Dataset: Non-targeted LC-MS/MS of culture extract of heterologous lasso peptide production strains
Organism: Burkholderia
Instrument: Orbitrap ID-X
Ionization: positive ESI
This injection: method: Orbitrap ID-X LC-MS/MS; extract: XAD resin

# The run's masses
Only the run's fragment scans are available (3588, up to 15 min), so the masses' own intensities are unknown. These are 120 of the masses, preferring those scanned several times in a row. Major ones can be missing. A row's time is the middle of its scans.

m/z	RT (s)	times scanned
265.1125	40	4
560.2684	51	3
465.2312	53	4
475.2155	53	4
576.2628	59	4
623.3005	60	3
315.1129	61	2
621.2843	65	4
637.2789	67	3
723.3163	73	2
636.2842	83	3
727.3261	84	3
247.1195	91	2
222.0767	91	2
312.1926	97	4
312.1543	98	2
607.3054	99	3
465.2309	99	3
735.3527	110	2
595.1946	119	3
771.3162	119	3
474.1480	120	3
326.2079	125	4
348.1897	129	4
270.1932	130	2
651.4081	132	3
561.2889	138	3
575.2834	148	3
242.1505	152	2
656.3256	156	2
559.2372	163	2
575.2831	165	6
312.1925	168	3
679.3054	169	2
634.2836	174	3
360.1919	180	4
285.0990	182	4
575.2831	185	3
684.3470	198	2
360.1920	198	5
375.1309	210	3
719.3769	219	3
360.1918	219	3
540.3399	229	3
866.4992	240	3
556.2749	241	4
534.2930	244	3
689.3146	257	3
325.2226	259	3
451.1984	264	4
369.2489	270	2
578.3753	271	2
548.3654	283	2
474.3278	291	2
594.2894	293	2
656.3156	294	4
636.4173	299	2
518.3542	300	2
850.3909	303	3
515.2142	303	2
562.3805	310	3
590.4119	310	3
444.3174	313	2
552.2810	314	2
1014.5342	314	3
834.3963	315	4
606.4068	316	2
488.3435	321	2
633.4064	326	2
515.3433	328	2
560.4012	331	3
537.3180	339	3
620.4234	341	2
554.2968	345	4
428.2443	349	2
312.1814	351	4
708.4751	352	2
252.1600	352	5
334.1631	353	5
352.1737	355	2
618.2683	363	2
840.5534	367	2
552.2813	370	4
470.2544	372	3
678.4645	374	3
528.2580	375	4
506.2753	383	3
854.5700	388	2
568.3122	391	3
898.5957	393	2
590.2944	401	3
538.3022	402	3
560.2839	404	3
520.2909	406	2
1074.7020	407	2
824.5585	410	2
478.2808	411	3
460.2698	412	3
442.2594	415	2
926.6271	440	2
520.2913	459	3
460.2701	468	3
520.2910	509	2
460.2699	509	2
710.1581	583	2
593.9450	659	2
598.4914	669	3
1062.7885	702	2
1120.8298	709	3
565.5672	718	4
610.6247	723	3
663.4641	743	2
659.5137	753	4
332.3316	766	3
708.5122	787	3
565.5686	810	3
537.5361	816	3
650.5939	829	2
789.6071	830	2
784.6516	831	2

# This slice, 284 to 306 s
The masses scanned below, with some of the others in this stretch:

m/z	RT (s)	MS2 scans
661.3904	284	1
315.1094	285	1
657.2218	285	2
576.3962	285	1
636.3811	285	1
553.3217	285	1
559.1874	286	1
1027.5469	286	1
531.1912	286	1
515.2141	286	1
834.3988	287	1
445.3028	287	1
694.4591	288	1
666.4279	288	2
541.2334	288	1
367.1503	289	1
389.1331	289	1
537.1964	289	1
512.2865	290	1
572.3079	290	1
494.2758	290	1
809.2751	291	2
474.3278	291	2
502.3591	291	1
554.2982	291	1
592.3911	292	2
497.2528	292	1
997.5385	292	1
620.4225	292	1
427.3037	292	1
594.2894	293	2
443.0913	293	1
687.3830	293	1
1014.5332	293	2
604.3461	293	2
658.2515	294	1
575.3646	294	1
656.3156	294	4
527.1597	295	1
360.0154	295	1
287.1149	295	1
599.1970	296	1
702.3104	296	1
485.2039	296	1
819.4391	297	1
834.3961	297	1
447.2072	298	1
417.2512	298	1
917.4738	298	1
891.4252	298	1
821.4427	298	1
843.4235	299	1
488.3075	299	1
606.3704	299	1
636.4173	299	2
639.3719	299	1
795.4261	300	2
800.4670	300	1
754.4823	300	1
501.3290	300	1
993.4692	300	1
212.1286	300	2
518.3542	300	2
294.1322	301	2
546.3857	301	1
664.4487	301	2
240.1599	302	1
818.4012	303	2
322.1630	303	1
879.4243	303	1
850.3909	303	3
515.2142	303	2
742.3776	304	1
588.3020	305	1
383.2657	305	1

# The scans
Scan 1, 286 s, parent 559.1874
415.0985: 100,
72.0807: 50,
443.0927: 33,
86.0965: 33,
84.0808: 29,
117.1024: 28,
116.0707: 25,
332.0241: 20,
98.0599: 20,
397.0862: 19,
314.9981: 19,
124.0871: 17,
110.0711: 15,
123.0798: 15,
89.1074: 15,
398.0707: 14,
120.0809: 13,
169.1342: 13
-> Fragments with one fitting formula: 117.1024 C5H13N2O+, 116.0707 C5H10NO2+, 86.0965 C5H12N+, 84.0808 C5H10N+, 72.0807 C4H10N+. Possible markers: 86.0965 (leucine or isoleucine immonium), 84.0808 (lysine or pipecolate immonium). Formula: undetermined. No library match.

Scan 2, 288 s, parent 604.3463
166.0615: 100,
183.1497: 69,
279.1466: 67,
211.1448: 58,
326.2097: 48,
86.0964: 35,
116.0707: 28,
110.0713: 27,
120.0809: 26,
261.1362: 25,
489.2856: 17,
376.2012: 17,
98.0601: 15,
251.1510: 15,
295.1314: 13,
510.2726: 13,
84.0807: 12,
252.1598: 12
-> Assigned ions: 211.1448 C11H19N2O2+, 183.1497 C10H19N2O+, 166.0615 C7H8N3O2+. Likely formula C29H45N7O7 ([M+H]+, ion C29H46N7O7+). Likely class: Polypeptides.

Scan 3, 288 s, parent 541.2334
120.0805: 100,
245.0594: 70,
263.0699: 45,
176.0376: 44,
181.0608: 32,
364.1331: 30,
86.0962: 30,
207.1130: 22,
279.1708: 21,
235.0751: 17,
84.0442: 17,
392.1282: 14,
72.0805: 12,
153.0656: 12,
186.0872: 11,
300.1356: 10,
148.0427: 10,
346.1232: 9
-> Fragments with one fitting formula: 153.0656 C7H9N2O2+, 120.0805 C8H10N+, 86.0962 C5H12N+, 84.0442 C4H6NO+, 72.0805 C4H10N+. Possible markers: 120.0805 (phenylalanine immonium), 86.0962 (leucine or isoleucine immonium), 84.0442 (glutamate or glutamine fragment). Candidate ion formulas, none certain: C24H37N4O8S+ 0.12. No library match.

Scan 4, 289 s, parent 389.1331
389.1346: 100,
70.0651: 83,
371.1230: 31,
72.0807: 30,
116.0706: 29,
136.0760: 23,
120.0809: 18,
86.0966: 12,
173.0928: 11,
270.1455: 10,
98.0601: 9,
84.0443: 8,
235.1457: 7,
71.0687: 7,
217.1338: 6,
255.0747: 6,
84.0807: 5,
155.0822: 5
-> Mass differences fit H2O to 371.1230. Fragments with one fitting formula: 136.0760 C8H10NO+, 120.0809 C8H10N+, 116.0706 C5H10NO2+, 72.0807 C4H10N+, 70.0651 C4H8N+. Possible markers: 136.0760 (tyrosine immonium), 120.0809 (phenylalanine immonium), 70.0651 (proline immonium). Formula: undetermined. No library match.

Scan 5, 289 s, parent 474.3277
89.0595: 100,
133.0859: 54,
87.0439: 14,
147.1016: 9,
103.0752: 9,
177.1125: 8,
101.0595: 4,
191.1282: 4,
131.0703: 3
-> Fragment formulas: 147.1016 C7H15O3+, 103.0752 C5H11O2+, 89.0595 C4H9O2+, 87.0439 C4H7O2+. Likely formula C21H44O10 ([M+NH4]+, ion C21H48NO10+). Likely class: Organooxygen compounds.
Candidates for C21H44O10 [M+NH4]+, with the chance of each:
CCOCCOCCOCCOCCOCCOCCOCCOCCOCCOC 12%
something else 88%

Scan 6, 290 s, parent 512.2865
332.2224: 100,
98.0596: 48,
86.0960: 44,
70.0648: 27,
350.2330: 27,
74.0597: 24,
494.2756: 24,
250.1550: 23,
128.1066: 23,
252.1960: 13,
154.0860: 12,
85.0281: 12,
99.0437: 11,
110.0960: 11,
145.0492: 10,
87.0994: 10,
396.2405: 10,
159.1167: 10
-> Assigned product ions: 332.2224 C20H30NO3+, 98.0596 C5H8NO+. Composition C26H42NO9+; not identified further.

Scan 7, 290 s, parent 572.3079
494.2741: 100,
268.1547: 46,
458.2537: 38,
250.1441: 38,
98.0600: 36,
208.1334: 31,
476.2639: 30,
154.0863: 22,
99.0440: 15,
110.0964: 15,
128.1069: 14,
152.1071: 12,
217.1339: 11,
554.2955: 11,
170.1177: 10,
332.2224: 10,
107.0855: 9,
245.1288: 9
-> Fragment formulas: 494.2741 C26H40NO8+, 458.2537 C26H36NO6+, 268.1547 C14H22NO4+. Composition C28H46NO11+; not identified further.

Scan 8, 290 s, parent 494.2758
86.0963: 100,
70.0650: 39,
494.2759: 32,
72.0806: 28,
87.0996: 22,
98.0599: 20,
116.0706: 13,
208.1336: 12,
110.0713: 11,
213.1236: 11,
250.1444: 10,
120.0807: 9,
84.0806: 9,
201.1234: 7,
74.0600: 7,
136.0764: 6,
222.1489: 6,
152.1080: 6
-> Composition C26H40NO8+; not identified further. This ion alone may not settle the call.

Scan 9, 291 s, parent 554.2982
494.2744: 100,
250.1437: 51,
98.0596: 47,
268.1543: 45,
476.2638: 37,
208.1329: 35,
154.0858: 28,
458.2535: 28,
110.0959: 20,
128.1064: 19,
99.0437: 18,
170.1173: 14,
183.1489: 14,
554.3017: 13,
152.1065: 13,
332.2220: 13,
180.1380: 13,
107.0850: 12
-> Fragments: 494.2744 C26H40NO8+, 268.1543 C14H22NO4+, 250.1437 C14H20NO3+, 98.0596 C5H8NO+. Likely formula C28H43NO10 ([M+H]+, ion C28H44NO10+).

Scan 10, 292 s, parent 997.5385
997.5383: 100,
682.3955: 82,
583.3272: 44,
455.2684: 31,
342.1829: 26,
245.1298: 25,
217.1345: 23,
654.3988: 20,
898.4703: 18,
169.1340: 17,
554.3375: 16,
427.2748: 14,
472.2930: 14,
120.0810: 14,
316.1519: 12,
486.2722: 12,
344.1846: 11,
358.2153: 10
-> Fragments with one fitting formula: 169.1340 C9H17N2O+, 120.0810 C8H10N+. Possible markers: 120.0810 (phenylalanine immonium). Formula: undetermined. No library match.

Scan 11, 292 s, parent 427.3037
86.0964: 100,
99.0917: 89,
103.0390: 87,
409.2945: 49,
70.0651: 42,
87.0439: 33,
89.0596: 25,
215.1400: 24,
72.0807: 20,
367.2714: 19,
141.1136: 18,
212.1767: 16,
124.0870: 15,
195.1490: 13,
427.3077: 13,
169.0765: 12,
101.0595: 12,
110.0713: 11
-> Peaks explained: 103.0390 C4H7O3+, 99.0917 C5H11N2+, 86.0964 C5H12N+. Likely leupeptin, CC(=O)NC(CC(C)C)C(=O)NC(CC(C)C)C(=O)NC(C=O)CCCNC(=N)N or a close isomer (C20H38N6O4, [M+H]+). Likely class: Carboxylic acids and derivatives.

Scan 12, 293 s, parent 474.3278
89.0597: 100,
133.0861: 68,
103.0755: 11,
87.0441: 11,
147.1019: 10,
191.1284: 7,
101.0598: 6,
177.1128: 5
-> Level 3: related to the [M+NH4]+ ion of undecaethylene glycol, OCCOCCOCCOCCOCCOCCOCCOCCOCCOCCOCCO, with -CH2O2 (-46.0055 Da). (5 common, 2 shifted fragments) Ion C21H48NO10+, neutral C21H44O10. The link is tentative.

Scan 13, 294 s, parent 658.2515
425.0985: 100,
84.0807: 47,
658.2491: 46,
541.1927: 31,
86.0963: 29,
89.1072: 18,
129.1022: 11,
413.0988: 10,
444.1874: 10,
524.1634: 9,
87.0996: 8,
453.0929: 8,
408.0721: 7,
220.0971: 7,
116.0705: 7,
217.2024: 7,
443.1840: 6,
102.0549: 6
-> Fragments with one fitting formula: 129.1022 C6H13N2O+, 116.0705 C5H10NO2+, 89.1072 C4H13N2+, 86.0963 C5H12N+, 84.0807 C5H10N+. Possible markers: 86.0963 (leucine or isoleucine immonium), 84.0807 (lysine or pipecolate immonium). Formula: undetermined. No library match.

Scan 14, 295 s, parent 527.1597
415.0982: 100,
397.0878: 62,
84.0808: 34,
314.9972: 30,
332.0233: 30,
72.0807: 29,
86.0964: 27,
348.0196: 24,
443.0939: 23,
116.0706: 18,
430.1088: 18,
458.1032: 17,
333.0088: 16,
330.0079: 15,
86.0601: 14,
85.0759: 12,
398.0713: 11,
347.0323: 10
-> Fragments with one fitting formula: 116.0706 C5H10NO2+, 86.0964 C5H12N+, 86.0601 C4H8NO+, 84.0808 C5H10N+, 72.0807 C4H10N+. Possible markers: 86.0964 (leucine or isoleucine immonium), 84.0808 (lysine or pipecolate immonium). Formula: undetermined. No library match.

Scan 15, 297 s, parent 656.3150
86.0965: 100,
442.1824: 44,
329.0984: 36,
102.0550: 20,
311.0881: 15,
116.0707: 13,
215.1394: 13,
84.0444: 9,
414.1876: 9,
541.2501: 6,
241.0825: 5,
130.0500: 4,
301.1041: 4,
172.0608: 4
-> Assigned ions: 442.1824 C19H28N3O9+, 86.0965 C5H12N+. Likely formula C29H45N5O12 ([M+H]+, ion C29H46N5O12+).

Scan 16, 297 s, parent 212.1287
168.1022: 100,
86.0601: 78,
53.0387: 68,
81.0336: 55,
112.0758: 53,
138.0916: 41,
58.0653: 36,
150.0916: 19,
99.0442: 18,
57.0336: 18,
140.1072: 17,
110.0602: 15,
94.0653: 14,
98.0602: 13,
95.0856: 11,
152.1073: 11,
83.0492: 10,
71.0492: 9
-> Peaks explained: 168.1022 C9H14NO2+, 86.0601 C4H8NO+. Composition C11H18NO3+; not identified further.

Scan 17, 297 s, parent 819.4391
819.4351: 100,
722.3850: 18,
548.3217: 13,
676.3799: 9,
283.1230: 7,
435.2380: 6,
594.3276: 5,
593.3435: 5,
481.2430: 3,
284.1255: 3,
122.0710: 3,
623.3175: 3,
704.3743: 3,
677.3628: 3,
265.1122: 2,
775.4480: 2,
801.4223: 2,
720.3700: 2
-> Mass differences fit CO2 to 775.4480. Likely formula C40H60N8O9 ([M+Na]+, ion C40H60N8NaO9+). This ion alone may not settle the call.

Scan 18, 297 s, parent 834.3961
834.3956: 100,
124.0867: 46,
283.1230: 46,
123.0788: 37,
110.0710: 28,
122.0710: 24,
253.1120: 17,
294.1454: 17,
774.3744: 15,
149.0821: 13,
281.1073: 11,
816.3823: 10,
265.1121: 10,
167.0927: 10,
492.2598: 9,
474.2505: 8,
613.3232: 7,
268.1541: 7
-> Mass differences fit H2O to 816.3823, C2H4O2 to 774.3744. Best ion formula, uncertain: C44H52N9O8+. This ion alone may not settle the call.

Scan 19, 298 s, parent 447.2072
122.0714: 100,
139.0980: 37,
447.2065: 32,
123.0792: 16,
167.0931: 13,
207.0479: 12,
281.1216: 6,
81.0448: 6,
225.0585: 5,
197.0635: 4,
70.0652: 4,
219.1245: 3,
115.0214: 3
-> Candidate ion formulas, none certain: C22H31N4O4S+ 0.50. Top candidate: [M+H]+ of C22H30N4O4S. Under C22H31N4O4S+: peaks explained: 207.0479 C11H11O2S+, 167.0931 C7H11N4O+, 139.0980 C6H11N4+, 122.0714 C6H8N3+. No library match.

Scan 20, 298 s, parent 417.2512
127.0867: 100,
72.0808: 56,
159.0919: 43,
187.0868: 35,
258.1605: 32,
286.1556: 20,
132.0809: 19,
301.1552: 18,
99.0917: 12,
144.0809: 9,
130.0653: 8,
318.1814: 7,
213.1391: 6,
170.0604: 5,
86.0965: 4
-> Fragments: 159.0919 C10H11N2+, 127.0867 C6H11N2O+, 72.0808 C4H10N+. Likely formula C22H32N4O4 ([M+H]+, ion C22H33N4O4+). Likely class: Polypeptides.
Candidates for C22H32N4O4 [M+H]+, with the chance of each:
CC(C)CC(NC(=O)C(Cc1c[nH]c2ccccc12)NC(=O)C(N)C(C)C)C(=O)O 8%
CCC(C)C(NC(=O)C(Cc1c[nH]c2ccccc12)NC(=O)C(N)C(C)C)C(=O)O 5%
something else 87%

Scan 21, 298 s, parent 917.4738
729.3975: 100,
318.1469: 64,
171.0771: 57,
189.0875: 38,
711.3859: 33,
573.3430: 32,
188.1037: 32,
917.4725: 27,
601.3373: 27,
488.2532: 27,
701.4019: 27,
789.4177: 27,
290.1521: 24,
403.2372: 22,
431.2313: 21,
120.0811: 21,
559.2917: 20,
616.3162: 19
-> Fragments with one fitting formula: 120.0811 C8H10N+. Possible markers: 120.0811 (phenylalanine immonium). Formula: undetermined. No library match.

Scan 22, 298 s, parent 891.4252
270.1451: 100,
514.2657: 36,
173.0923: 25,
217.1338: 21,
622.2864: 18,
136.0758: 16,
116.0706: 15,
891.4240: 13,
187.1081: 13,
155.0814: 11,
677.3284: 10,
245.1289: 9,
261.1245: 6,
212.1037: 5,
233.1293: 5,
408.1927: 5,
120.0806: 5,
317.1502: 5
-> Fragments with one fitting formula: 173.0923 C7H13N2O3+, 155.0814 C7H11N2O2+, 136.0758 C8H10NO+, 116.0706 C5H10NO2+. Possible markers: 136.0758 (tyrosine immonium). Formula: undetermined. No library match.

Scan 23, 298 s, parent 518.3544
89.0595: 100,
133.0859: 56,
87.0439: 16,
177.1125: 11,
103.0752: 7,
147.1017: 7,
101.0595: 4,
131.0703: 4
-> Assigned product ions: 177.1125 C8H17O4+, 103.0752 C5H11O2+, 89.0595 C4H9O2+, 87.0439 C4H7O2+. Likely formula C23H48O11 ([M+NH4]+, ion C23H52NO11+). Likely class: Organooxygen compounds.

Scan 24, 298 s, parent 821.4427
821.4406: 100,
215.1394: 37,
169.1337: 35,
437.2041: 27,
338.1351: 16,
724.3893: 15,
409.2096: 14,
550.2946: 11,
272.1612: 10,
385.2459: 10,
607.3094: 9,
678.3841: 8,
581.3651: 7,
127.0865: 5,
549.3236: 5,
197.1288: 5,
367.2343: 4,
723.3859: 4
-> Assigned product ions: 215.1394 C10H19N2O3+, 197.1288 C10H17N2O2+, 169.1337 C9H17N2O+, 127.0865 C6H11N2O+. Likely formula C38H60N8O12 ([M+H]+, ion C38H61N8O12+).
Candidates for C38H60N8O12 [M+H]+, with the chance of each:
CC(C)CC(NC(=O)C(NC(=O)C1CCCN1C(=O)C(CCC(=O)O)NC(=O)C1CCC(=O)N1)C(C)C)C(=O)NCC(=O)N1CCCC1C(=O)NC(C(=O)O)C(C)C (in silico) 20%
something else 80%

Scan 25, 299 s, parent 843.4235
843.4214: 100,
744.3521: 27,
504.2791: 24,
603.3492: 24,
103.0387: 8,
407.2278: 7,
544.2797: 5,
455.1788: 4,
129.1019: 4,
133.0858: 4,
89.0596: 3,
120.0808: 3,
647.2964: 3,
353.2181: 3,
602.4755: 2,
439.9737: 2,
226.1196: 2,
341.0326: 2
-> Elutes with scan 24, and the two masses fit one molecule, C38H60N8O12, as [M+H]+ there and [M+Na]+ here. That would make the ion C38H60N8NaO12+.
Candidates for C38H60N8O12 [M+Na]+, with the chance of each:
CC(C)CC(NC(=O)C(NC(=O)C1CCCN1C(=O)C(CCC(=O)O)NC(=O)C1CCC(=O)N1)C(C)C)C(=O)NCC(=O)N1CCCC1C(=O)NC(C(=O)O)C(C)C (in silico) 10%
something else 90%

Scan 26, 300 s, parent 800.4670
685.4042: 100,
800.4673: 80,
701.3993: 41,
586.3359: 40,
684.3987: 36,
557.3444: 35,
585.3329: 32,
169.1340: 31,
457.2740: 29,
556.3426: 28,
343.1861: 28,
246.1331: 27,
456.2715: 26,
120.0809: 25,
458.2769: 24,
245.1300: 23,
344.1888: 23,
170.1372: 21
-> Fragments with one fitting formula: 169.1340 C9H17N2O+, 120.0809 C8H10N+. Possible markers: 120.0809 (phenylalanine immonium). Formula: undetermined. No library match.

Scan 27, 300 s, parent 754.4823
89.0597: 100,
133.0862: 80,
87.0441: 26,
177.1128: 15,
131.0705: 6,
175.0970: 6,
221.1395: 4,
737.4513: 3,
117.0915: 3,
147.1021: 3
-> Fragment formulas: 89.0597 C4H9O2+, 87.0441 C4H7O2+. Tentatively OCCCOCCOCCOCCOCCOCCOCCOCCOCCOCCOCCOCCOCCOCCOCCOCCO or a related isomer (C33H68O17, [M+NH4]+).

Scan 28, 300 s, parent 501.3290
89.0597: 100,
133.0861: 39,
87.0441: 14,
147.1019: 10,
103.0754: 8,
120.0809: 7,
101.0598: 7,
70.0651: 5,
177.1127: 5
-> Elutes with scan 23, and together they fit one molecule, C23H48O11, as [M+NH4]+ there and [M+H]+ here. That would make the ion C23H49O11+.

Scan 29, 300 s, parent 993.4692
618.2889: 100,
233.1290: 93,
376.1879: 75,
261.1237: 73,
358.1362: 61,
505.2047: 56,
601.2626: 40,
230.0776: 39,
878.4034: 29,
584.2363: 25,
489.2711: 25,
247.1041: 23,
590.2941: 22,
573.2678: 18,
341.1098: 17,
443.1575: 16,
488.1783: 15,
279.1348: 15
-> Fragments: 878.4034 C42H56N9O12+, 261.1237 C14H17N2O3+, 233.1290 C13H17N2O2+. Likely formula C47H64N10O14 ([M+H]+, ion C47H65N10O14+).

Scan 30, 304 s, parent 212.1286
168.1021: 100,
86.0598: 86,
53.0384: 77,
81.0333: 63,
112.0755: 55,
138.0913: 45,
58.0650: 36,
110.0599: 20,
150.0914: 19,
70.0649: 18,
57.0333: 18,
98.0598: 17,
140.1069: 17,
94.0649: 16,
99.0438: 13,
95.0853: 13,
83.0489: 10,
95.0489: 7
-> Peaks explained: 168.1021 C9H14NO2+, 86.0598 C4H8NO+, 81.0333 C5H5O+, 53.0384 C4H5+. Composition C11H18NO3+; not identified further.

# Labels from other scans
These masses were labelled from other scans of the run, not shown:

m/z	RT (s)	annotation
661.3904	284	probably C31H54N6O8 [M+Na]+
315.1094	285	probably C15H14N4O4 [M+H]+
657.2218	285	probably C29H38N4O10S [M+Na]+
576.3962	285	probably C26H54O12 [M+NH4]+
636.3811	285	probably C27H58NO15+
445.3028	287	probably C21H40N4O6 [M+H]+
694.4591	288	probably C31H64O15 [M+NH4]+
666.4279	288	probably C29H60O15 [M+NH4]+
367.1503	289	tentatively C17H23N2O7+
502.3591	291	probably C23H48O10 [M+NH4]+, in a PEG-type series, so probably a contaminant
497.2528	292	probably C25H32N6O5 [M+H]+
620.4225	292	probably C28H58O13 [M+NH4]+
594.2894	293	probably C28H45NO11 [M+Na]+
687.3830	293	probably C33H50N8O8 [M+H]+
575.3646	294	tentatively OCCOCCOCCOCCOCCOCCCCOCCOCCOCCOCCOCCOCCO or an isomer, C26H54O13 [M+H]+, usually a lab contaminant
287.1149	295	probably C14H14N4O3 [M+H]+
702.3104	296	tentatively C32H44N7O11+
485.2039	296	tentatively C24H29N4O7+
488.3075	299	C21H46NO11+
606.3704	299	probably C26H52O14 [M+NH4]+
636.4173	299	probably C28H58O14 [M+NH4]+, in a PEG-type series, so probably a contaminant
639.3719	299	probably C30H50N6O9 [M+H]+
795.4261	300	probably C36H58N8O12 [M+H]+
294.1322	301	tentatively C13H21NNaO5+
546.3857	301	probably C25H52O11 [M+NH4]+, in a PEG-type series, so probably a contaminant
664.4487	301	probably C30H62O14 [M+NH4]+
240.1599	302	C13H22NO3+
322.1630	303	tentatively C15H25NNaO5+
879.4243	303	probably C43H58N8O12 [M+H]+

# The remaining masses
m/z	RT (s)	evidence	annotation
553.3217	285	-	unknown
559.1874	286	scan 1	unknown
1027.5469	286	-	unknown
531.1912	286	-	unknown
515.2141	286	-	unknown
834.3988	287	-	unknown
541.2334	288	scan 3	unknown
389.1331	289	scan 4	unknown
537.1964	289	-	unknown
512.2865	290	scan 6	C26H42NO9+
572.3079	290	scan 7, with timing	probably [M+H]+ of the molecule that gives 594.2894 (C28H45NO11)
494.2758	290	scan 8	probably C26H40NO8+
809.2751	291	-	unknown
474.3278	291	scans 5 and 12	probably C21H44O10 [M+NH4]+, in a PEG-type series, so probably a contaminant
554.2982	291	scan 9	probably C28H43NO10 [M+H]+
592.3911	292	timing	probably [M+NH4]+ of the molecule that gives 575.3646 (tentatively OCCOCCOCCOCCOCCOCCCCOCCOCCOCCOCCOCCOCCO or an isomer), usually a lab contaminant
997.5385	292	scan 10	unknown
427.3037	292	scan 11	likely leupeptin or an isomer, C20H38N6O4 [M+H]+
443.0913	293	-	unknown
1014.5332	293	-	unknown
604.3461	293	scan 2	probably C29H45N7O7 [M+H]+
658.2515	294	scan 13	unknown
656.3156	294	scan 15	probably C29H45N5O12 [M+H]+
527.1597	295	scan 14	unknown
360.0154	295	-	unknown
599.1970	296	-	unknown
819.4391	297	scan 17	probably C40H60N8O9 [M+Na]+
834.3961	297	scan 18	tentatively C44H52N9O8+
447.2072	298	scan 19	unknown
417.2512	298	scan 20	probably C22H32N4O4 [M+H]+
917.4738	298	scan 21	unknown
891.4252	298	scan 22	unknown
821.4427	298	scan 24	probably C38H60N8O12 [M+H]+
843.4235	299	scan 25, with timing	probably [M+Na]+ of the molecule that gives 821.4427 (C38H60N8O12)
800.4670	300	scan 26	unknown
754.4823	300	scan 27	tentatively OCCCOCCOCCOCCOCCOCCOCCOCCOCCOCCOCCOCCOCCOCCOCCOCCO or an isomer, C33H68O17 [M+NH4]+, usually a lab contaminant
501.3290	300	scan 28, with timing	probably [M+H]+ of the molecule that gives 518.3542 (C23H48O11), in a PEG-type series, so probably a contaminant
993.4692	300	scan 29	probably C47H64N10O14 [M+H]+
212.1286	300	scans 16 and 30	C11H18NO3+
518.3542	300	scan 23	probably C23H48O11 [M+NH4]+, in a PEG-type series, so probably a contaminant
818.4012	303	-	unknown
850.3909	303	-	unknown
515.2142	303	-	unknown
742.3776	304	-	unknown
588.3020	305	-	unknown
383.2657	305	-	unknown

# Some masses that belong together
- At 293 s, 2 masses probably come from one molecule, C28H45NO11: 594.2894 [M+Na]+ and 572.3079 [M+H]+.
- At 294 s, 2 masses probably come from one molecule, tentatively OCCOCCOCCOCCOCCOCCCCOCCOCCOCCOCCOCCOCCO or an isomer (C26H54O13), usually a lab contaminant: 575.3646 [M+H]+ and 592.3911 [M+NH4]+.
- At 298 s, 2 masses probably come from one molecule, C38H60N8O12: 821.4427 [M+H]+ and 843.4235 [M+Na]+.
- At 300 s, 2 masses probably come from one molecule, C23H48O11, in a PEG-type series, so probably a contaminant: 518.3542 [M+NH4]+ and 501.3290 [M+H]+.